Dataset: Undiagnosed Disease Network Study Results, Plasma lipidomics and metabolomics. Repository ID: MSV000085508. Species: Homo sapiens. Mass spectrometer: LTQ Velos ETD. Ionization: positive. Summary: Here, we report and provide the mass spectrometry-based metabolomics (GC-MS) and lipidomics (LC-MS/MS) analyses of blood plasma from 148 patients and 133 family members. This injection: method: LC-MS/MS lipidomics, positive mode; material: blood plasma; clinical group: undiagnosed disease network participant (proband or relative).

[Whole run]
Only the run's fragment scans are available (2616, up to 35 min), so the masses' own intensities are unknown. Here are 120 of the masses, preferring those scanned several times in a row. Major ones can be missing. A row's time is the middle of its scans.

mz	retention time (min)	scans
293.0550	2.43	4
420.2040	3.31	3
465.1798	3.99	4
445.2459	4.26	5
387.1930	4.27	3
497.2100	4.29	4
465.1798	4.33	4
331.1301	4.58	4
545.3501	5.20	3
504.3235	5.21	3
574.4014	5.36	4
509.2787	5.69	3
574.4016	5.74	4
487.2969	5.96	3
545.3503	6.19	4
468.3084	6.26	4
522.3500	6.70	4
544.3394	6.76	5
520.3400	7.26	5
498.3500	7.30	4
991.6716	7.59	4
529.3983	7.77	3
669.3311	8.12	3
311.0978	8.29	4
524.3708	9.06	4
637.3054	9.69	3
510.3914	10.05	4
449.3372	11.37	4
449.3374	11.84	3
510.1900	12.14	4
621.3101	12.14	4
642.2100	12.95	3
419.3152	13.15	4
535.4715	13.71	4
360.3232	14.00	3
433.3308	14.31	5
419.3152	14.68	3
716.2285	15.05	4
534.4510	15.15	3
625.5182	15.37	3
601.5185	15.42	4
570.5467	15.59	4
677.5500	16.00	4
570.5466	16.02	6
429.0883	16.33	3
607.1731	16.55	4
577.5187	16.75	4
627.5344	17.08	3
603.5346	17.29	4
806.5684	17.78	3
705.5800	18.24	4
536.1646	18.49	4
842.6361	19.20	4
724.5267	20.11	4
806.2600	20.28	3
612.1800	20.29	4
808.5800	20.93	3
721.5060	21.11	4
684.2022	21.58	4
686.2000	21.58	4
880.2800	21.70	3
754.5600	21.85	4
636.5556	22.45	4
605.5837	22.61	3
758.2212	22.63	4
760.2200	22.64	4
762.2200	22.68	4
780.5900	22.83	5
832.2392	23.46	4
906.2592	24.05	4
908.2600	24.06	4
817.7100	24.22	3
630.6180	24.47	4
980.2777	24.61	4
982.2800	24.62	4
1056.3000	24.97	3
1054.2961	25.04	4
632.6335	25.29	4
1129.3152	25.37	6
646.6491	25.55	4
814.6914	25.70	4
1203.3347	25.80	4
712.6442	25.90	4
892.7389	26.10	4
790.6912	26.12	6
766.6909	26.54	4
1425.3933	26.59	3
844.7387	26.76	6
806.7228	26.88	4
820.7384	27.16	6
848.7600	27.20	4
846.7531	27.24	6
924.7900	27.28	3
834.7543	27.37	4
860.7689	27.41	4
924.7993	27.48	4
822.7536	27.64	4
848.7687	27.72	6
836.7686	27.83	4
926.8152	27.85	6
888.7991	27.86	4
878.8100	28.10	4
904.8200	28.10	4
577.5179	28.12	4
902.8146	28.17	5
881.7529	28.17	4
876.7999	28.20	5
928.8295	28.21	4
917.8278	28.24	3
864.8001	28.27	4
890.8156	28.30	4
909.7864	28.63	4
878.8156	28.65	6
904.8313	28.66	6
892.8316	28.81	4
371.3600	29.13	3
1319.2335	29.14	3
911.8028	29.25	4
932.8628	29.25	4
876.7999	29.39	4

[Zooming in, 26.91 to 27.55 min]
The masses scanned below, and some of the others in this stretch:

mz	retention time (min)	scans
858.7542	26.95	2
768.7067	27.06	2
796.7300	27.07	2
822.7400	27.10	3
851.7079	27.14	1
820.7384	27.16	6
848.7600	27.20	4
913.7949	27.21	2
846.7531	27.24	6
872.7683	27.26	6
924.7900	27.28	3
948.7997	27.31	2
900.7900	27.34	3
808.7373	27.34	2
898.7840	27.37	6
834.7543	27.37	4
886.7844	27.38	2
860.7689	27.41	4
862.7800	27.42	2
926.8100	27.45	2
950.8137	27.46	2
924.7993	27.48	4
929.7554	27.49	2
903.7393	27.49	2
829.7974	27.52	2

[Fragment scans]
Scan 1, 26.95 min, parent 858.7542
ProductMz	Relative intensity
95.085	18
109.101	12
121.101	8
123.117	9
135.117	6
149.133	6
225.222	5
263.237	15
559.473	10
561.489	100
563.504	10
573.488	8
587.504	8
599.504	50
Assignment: Level 3: TG 51:4 | C54H96O6 | [M+NH4]+. Only the total of carbons and double bonds is known.
Fragment ions:
- 95.085 C7H11+
- 109.101 C8H13+
- 121.101 C9H13+
- 123.117 C9H15+
- 135.117 C10H15+
- 149.133 C11H17+
- 225.222 C15H29O+
- 263.237 C18H31O+
- 559.473 C36H63O4+
- 561.489 C36H65O4+
- 563.504 C36H67O4+
- 573.488 C37H65O4+
- 587.504 C38H67O4+
- 599.504 C39H67O4+

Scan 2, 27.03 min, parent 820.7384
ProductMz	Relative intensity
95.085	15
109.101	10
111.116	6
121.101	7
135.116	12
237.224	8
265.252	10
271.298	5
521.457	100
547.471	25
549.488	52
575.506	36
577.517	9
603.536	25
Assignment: triacylglycerol; TG 48:2; C51H94O6; [M+NH4]+.
Fragment ions:
- 95.085 C7H11+
- 109.101 C8H13+
- 111.116 C8H15+
- 121.101 C9H13+
- 135.116 C10H15+
- 265.252 C18H33O+
- 521.457 C33H61O4+
- 547.471 C35H63O4+
- 549.488 C35H65O4+
- 575.506 C37H67O4+
- 603.536 C39H71O4+

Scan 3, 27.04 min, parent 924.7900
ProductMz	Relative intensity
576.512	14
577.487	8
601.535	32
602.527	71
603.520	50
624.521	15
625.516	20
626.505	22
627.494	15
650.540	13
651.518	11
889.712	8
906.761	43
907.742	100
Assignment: Ion formula probably C59H104NO6+. What was isolated is the M+2 isotope of that ion.

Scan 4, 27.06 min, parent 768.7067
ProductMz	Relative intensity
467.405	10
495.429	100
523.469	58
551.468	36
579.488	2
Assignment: Ion formula C47H94NO6+; adduct and structure open.

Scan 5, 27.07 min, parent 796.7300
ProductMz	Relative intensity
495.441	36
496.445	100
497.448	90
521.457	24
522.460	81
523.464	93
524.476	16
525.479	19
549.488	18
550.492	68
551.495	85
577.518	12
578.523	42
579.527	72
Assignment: Ion formula probably C49H96NO6+. What was isolated is the M+2 isotope of that ion.

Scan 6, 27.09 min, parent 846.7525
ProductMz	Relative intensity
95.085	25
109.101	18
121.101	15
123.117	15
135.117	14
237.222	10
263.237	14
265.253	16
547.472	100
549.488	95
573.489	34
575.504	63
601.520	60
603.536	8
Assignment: Level 3: TG 50:3 | C53H96O6 | [M+NH4]+.
Fragment ions:
- 95.085 C7H11+
- 109.101 C8H13+
- 121.101 C9H13+
- 123.117 C9H15+
- 135.117 C10H15+
- 237.222 C16H29O+
- 263.237 C18H31O+
- 265.253 C18H33O+
- 547.472 C35H63O4+
- 549.488 C35H65O4+
- 573.489 C37H65O4+
- 575.504 C37H67O4+
- 601.520 C39H69O4+
- 603.536 C39H71O4+

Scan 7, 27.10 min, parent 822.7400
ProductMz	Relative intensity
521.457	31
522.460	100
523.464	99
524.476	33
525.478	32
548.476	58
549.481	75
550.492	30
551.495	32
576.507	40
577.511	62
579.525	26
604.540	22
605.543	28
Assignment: Formula: undetermined. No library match.

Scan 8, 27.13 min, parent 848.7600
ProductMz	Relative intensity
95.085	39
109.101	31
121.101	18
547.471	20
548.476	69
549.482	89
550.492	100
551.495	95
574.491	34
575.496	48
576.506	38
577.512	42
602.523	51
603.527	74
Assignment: Ion formula C53H100NO6+; adduct and structure open. What was isolated is the M+2 isotope of that ion.

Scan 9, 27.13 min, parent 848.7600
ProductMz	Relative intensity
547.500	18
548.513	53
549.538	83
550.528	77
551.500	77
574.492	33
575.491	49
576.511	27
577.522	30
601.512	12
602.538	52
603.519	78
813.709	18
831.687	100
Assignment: Ion formula C53H100NO6+; adduct and structure open. What was isolated is the M+2 isotope of that ion.

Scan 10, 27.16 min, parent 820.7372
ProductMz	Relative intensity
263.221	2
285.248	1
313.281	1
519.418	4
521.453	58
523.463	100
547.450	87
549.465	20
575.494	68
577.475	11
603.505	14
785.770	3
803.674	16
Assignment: Ion formula C51H98NO6+; adduct and structure open.

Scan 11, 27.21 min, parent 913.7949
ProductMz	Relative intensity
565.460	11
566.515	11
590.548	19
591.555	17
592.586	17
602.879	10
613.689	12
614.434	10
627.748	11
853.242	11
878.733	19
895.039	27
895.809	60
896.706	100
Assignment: Ion formula probably C57H105N2O6+. This ion alone may not settle the call.

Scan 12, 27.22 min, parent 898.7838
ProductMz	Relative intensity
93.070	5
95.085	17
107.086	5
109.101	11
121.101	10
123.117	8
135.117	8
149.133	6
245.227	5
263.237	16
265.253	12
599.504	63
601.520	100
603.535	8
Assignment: [M+NH4]+ of TG 54:5, C57H100O6 (rule-based lipid annotation). Sum composition; the individual chains are not resolved.
Fragment ions:
- 93.070 C7H9+
- 95.085 C7H11+
- 107.086 C8H11+
- 109.101 C8H13+
- 121.101 C9H13+
- 123.117 C9H15+
- 135.117 C10H15+
- 149.133 C11H17+
- 245.227 C18H29+
- 263.237 C18H31O+
- 265.253 C18H33O+
- 599.504 C39H67O4+
- 601.520 C39H69O4+
- 603.535 C39H71O4+

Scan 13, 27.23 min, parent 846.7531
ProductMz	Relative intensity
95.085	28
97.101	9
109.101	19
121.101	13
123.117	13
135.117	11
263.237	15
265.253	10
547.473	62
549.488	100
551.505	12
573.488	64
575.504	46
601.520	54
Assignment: Level 3: TG 50:3 | C53H96O6 | [M+NH4]+.
Fragment ions:
- 95.085 C7H11+
- 97.101 C7H13+
- 109.101 C8H13+
- 121.101 C9H13+
- 123.117 C9H15+
- 135.117 C10H15+
- 263.237 C18H31O+
- 265.253 C18H33O+
- 547.473 C35H63O4+
- 549.488 C35H65O4+
- 551.505 C35H67O4+
- 573.488 C37H65O4+
- 575.504 C37H67O4+
- 601.520 C39H69O4+

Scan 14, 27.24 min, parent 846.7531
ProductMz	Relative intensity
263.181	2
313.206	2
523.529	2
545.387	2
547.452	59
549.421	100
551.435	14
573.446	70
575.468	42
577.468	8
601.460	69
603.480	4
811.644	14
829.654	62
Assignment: Ion formula probably C53H100NO6+. Much of the strong signal is not assigned to this ion.

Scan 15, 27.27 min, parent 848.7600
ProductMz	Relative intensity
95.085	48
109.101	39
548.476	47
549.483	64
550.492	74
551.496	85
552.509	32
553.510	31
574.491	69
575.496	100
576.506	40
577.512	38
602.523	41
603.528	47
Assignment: Ion formula C53H100NO6+; adduct and structure open. What was isolated is the M+2 isotope of that ion.

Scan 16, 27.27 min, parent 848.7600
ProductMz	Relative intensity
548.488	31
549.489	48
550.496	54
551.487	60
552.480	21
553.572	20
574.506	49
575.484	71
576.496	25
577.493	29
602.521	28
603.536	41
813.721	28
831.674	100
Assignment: Ion formula C53H100NO6+; adduct and structure open. What was isolated is the M+2 isotope of that ion.

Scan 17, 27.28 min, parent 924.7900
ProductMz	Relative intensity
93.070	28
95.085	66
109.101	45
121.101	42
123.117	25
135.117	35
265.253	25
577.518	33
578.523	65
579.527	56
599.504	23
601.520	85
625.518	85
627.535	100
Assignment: Ion formula probably C59H104NO6+.

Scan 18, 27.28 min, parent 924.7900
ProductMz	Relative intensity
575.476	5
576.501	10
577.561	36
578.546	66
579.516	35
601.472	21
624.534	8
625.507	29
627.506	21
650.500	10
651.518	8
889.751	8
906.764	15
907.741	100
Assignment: Ion formula C59H104NO6+; adduct and structure open. What was isolated is the M+2 isotope of that ion.

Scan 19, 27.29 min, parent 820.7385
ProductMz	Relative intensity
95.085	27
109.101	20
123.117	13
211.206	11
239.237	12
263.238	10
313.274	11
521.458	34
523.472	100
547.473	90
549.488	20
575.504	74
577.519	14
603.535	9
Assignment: Lipid: TG 48:2 (C51H94O6, [M+NH4]+).
Fragment ions:
- 95.085 C7H11+
- 109.101 C8H13+
- 123.117 C9H15+
- 211.206 C14H27O+
- 239.237 C16H31O+
- 263.238 C18H31O+
- 313.274 C19H37O3+
- 521.458 C33H61O4+
- 523.472 C33H63O4+
- 547.473 C35H63O4+
- 549.488 C35H65O4+
- 575.504 C37H67O4+
- 577.519 C37H69O4+
- 603.535 C39H71O4+

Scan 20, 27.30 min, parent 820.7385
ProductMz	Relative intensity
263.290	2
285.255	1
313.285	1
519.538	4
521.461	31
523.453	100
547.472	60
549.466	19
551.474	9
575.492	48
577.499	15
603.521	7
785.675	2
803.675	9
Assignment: Ion formula C51H98NO6+; adduct and structure open.

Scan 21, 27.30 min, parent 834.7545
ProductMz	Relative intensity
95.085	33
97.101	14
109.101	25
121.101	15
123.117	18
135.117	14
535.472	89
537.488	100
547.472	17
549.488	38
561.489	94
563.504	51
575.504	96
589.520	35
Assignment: [M+NH4]+ of TG 49:2, C52H96O6 (rule-based lipid annotation). Sum composition; the individual chains are not resolved.
Fragment ions:
- 95.085 C7H11+
- 97.101 C7H13+
- 109.101 C8H13+
- 121.101 C9H13+
- 123.117 C9H15+
- 135.117 C10H15+
- 535.472 C34H63O4+
- 537.488 C34H65O4+
- 547.472 C35H63O4+
- 549.488 C35H65O4+
- 561.489 C36H65O4+
- 563.504 C36H67O4+
- 575.504 C37H67O4+
- 589.520 C38H69O4+

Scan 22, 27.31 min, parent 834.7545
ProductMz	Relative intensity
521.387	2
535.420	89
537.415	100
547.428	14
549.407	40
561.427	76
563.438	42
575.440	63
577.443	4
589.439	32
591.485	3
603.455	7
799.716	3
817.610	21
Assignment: Ion formula C52H100NO6+; adduct and structure open. This scan alone may not settle the call. Much of the strong signal is not assigned to this ion.

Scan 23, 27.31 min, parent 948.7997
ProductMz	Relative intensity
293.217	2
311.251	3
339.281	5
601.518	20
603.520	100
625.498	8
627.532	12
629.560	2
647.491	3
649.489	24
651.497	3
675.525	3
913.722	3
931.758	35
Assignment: Ion formula C61H106NO6+; adduct and structure open. (p = 0.95).
Fragment ions:
- 601.518 C39H69O4+
- 603.520 C38H69NO4+•

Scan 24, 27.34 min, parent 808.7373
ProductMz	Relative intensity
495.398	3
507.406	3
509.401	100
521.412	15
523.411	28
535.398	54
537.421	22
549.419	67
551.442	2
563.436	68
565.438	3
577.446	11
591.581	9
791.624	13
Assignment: Ion formula probably C50H98NO6+. This scan alone may not settle the call. Much of the strong signal is not assigned to this ion.

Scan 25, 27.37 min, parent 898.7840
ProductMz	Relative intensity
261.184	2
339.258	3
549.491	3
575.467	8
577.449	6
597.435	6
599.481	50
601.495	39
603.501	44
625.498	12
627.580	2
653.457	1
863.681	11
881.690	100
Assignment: Ion formula probably C57H104NO6+. This scan alone may not settle the call. Much of the strong signal is not assigned to this ion.

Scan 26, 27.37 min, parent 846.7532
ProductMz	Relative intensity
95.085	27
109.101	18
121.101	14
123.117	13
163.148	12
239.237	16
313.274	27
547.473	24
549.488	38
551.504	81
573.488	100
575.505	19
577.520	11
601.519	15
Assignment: Lipid: TG 50:3 (C53H96O6, [M+NH4]+).
Fragment ions:
- 95.085 C7H11+
- 109.101 C8H13+
- 121.101 C9H13+
- 123.117 C9H15+
- 163.148 C12H19+
- 239.237 C16H31O+
- 313.274 C19H37O3+
- 547.473 C35H63O4+
- 549.488 C35H65O4+
- 551.504 C35H67O4+
- 573.488 C37H65O4+
- 575.505 C37H67O4+
- 577.520 C37H69O4+
- 601.519 C39H69O4+

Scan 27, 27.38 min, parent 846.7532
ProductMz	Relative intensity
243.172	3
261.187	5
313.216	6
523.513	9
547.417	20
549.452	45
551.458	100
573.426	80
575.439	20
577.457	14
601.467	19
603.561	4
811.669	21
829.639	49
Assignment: Ion formula C53H100NO6+; adduct and structure open. This scan alone may not settle the call. Much of the strong signal is not assigned to this ion.

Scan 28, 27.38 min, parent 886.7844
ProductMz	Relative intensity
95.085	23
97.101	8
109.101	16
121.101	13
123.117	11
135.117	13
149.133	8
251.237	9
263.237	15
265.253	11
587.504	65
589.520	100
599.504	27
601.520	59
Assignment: Lipid: TG 53:4 (C56H100O6, [M+NH4]+).
Fragment ions:
- 95.085 C7H11+
- 97.101 C7H13+
- 109.101 C8H13+
- 121.101 C9H13+
- 123.117 C9H15+
- 135.117 C10H15+
- 149.133 C11H17+
- 251.237 C17H31O+
- 263.237 C18H31O+
- 265.253 C18H33O+
- 587.504 C38H67O4+
- 589.520 C38H69O4+
- 599.504 C39H67O4+
- 601.520 C39H69O4+

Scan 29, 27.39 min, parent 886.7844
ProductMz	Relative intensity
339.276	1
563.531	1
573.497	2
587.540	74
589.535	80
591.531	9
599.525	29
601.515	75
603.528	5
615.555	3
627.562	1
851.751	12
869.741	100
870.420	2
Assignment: Ion formula C56H104NO6+; adduct and structure open. This scan alone may not settle the call.

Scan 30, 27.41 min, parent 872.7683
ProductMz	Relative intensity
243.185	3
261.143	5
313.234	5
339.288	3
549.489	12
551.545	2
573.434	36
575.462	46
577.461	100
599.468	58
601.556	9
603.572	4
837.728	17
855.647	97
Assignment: Ion formula probably C55H102NO6+. Much of the strong signal is not assigned to this ion.

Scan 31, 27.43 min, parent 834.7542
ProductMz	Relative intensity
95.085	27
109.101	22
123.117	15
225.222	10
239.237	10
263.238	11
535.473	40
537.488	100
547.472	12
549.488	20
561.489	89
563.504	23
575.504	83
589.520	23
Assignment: [M+NH4]+ of TG 49:2, C52H96O6 (rule-based lipid annotation).
Fragment ions:
- 95.085 C7H11+
- 109.101 C8H13+
- 123.117 C9H15+
- 225.222 C15H29O+
- 239.237 C16H31O+
- 263.238 C18H31O+
- 535.473 C34H63O4+
- 537.488 C34H65O4+
- 547.472 C35H63O4+
- 549.488 C35H65O4+
- 561.489 C36H65O4+
- 563.504 C36H67O4+
- 575.504 C37H67O4+
- 589.520 C38H69O4+

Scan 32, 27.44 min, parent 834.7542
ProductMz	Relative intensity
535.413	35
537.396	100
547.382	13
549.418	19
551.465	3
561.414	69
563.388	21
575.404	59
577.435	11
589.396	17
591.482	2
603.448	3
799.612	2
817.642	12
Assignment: Ion formula C52H100NO6+; adduct and structure open. This scan alone may not settle the call. Much of the strong signal is not assigned to this ion.

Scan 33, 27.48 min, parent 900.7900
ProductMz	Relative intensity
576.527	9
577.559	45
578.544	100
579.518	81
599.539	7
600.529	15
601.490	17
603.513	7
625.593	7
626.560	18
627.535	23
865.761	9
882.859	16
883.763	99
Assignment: Ion formula probably C57H104NO6+. What was isolated is the M+2 isotope of that ion. (p = 0.87)

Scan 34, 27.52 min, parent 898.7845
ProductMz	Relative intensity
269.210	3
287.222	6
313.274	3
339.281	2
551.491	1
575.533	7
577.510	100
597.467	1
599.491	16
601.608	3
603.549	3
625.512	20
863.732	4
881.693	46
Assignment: Ion formula C57H104NO6+; adduct and structure open.

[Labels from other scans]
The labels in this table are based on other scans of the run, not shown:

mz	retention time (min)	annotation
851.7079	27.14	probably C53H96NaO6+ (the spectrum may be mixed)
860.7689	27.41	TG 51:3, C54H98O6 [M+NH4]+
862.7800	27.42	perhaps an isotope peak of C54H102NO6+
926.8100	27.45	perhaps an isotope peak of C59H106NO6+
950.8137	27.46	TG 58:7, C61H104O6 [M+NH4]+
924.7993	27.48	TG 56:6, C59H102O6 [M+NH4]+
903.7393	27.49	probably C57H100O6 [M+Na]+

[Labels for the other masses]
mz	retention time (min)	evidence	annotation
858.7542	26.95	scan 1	TG 51:4, C54H96O6 [M+NH4]+
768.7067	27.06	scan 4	probably C47H94NO6+
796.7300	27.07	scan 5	perhaps an isotope peak of C49H96NO6+
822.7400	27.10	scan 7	unassigned
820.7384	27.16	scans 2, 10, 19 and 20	TG 48:2, C51H94O6 [M+NH4]+
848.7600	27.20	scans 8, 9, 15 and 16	perhaps an isotope peak of C53H100NO6+
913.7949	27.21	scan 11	tentatively C57H105N2O6+
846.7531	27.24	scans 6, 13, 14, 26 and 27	TG 50:3, C53H96O6 [M+NH4]+
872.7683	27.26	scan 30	tentatively C55H102NO6+ (the spectrum may be mixed)
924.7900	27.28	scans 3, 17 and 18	perhaps an isotope peak of C59H104NO6+
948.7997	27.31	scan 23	C61H106NO6+
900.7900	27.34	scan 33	perhaps an isotope peak of C57H104NO6+
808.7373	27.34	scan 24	tentatively C50H98NO6+ (the spectrum may be mixed)
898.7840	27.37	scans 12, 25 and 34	TG 54:5, C57H100O6 [M+NH4]+
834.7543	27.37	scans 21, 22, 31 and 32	TG 49:2, C52H96O6 [M+NH4]+
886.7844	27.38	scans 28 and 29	TG 53:4, C56H100O6 [M+NH4]+
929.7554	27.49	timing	probably [M+Na]+ of the molecule that gives 924.7993 (TG 56:6)
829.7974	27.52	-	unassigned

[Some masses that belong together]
- At 27.48 min, 2 masses probably come from one molecule, TG 56:6 (C59H102O6): 924.7993 [M+NH4]+ and 929.7554 [M+Na]+.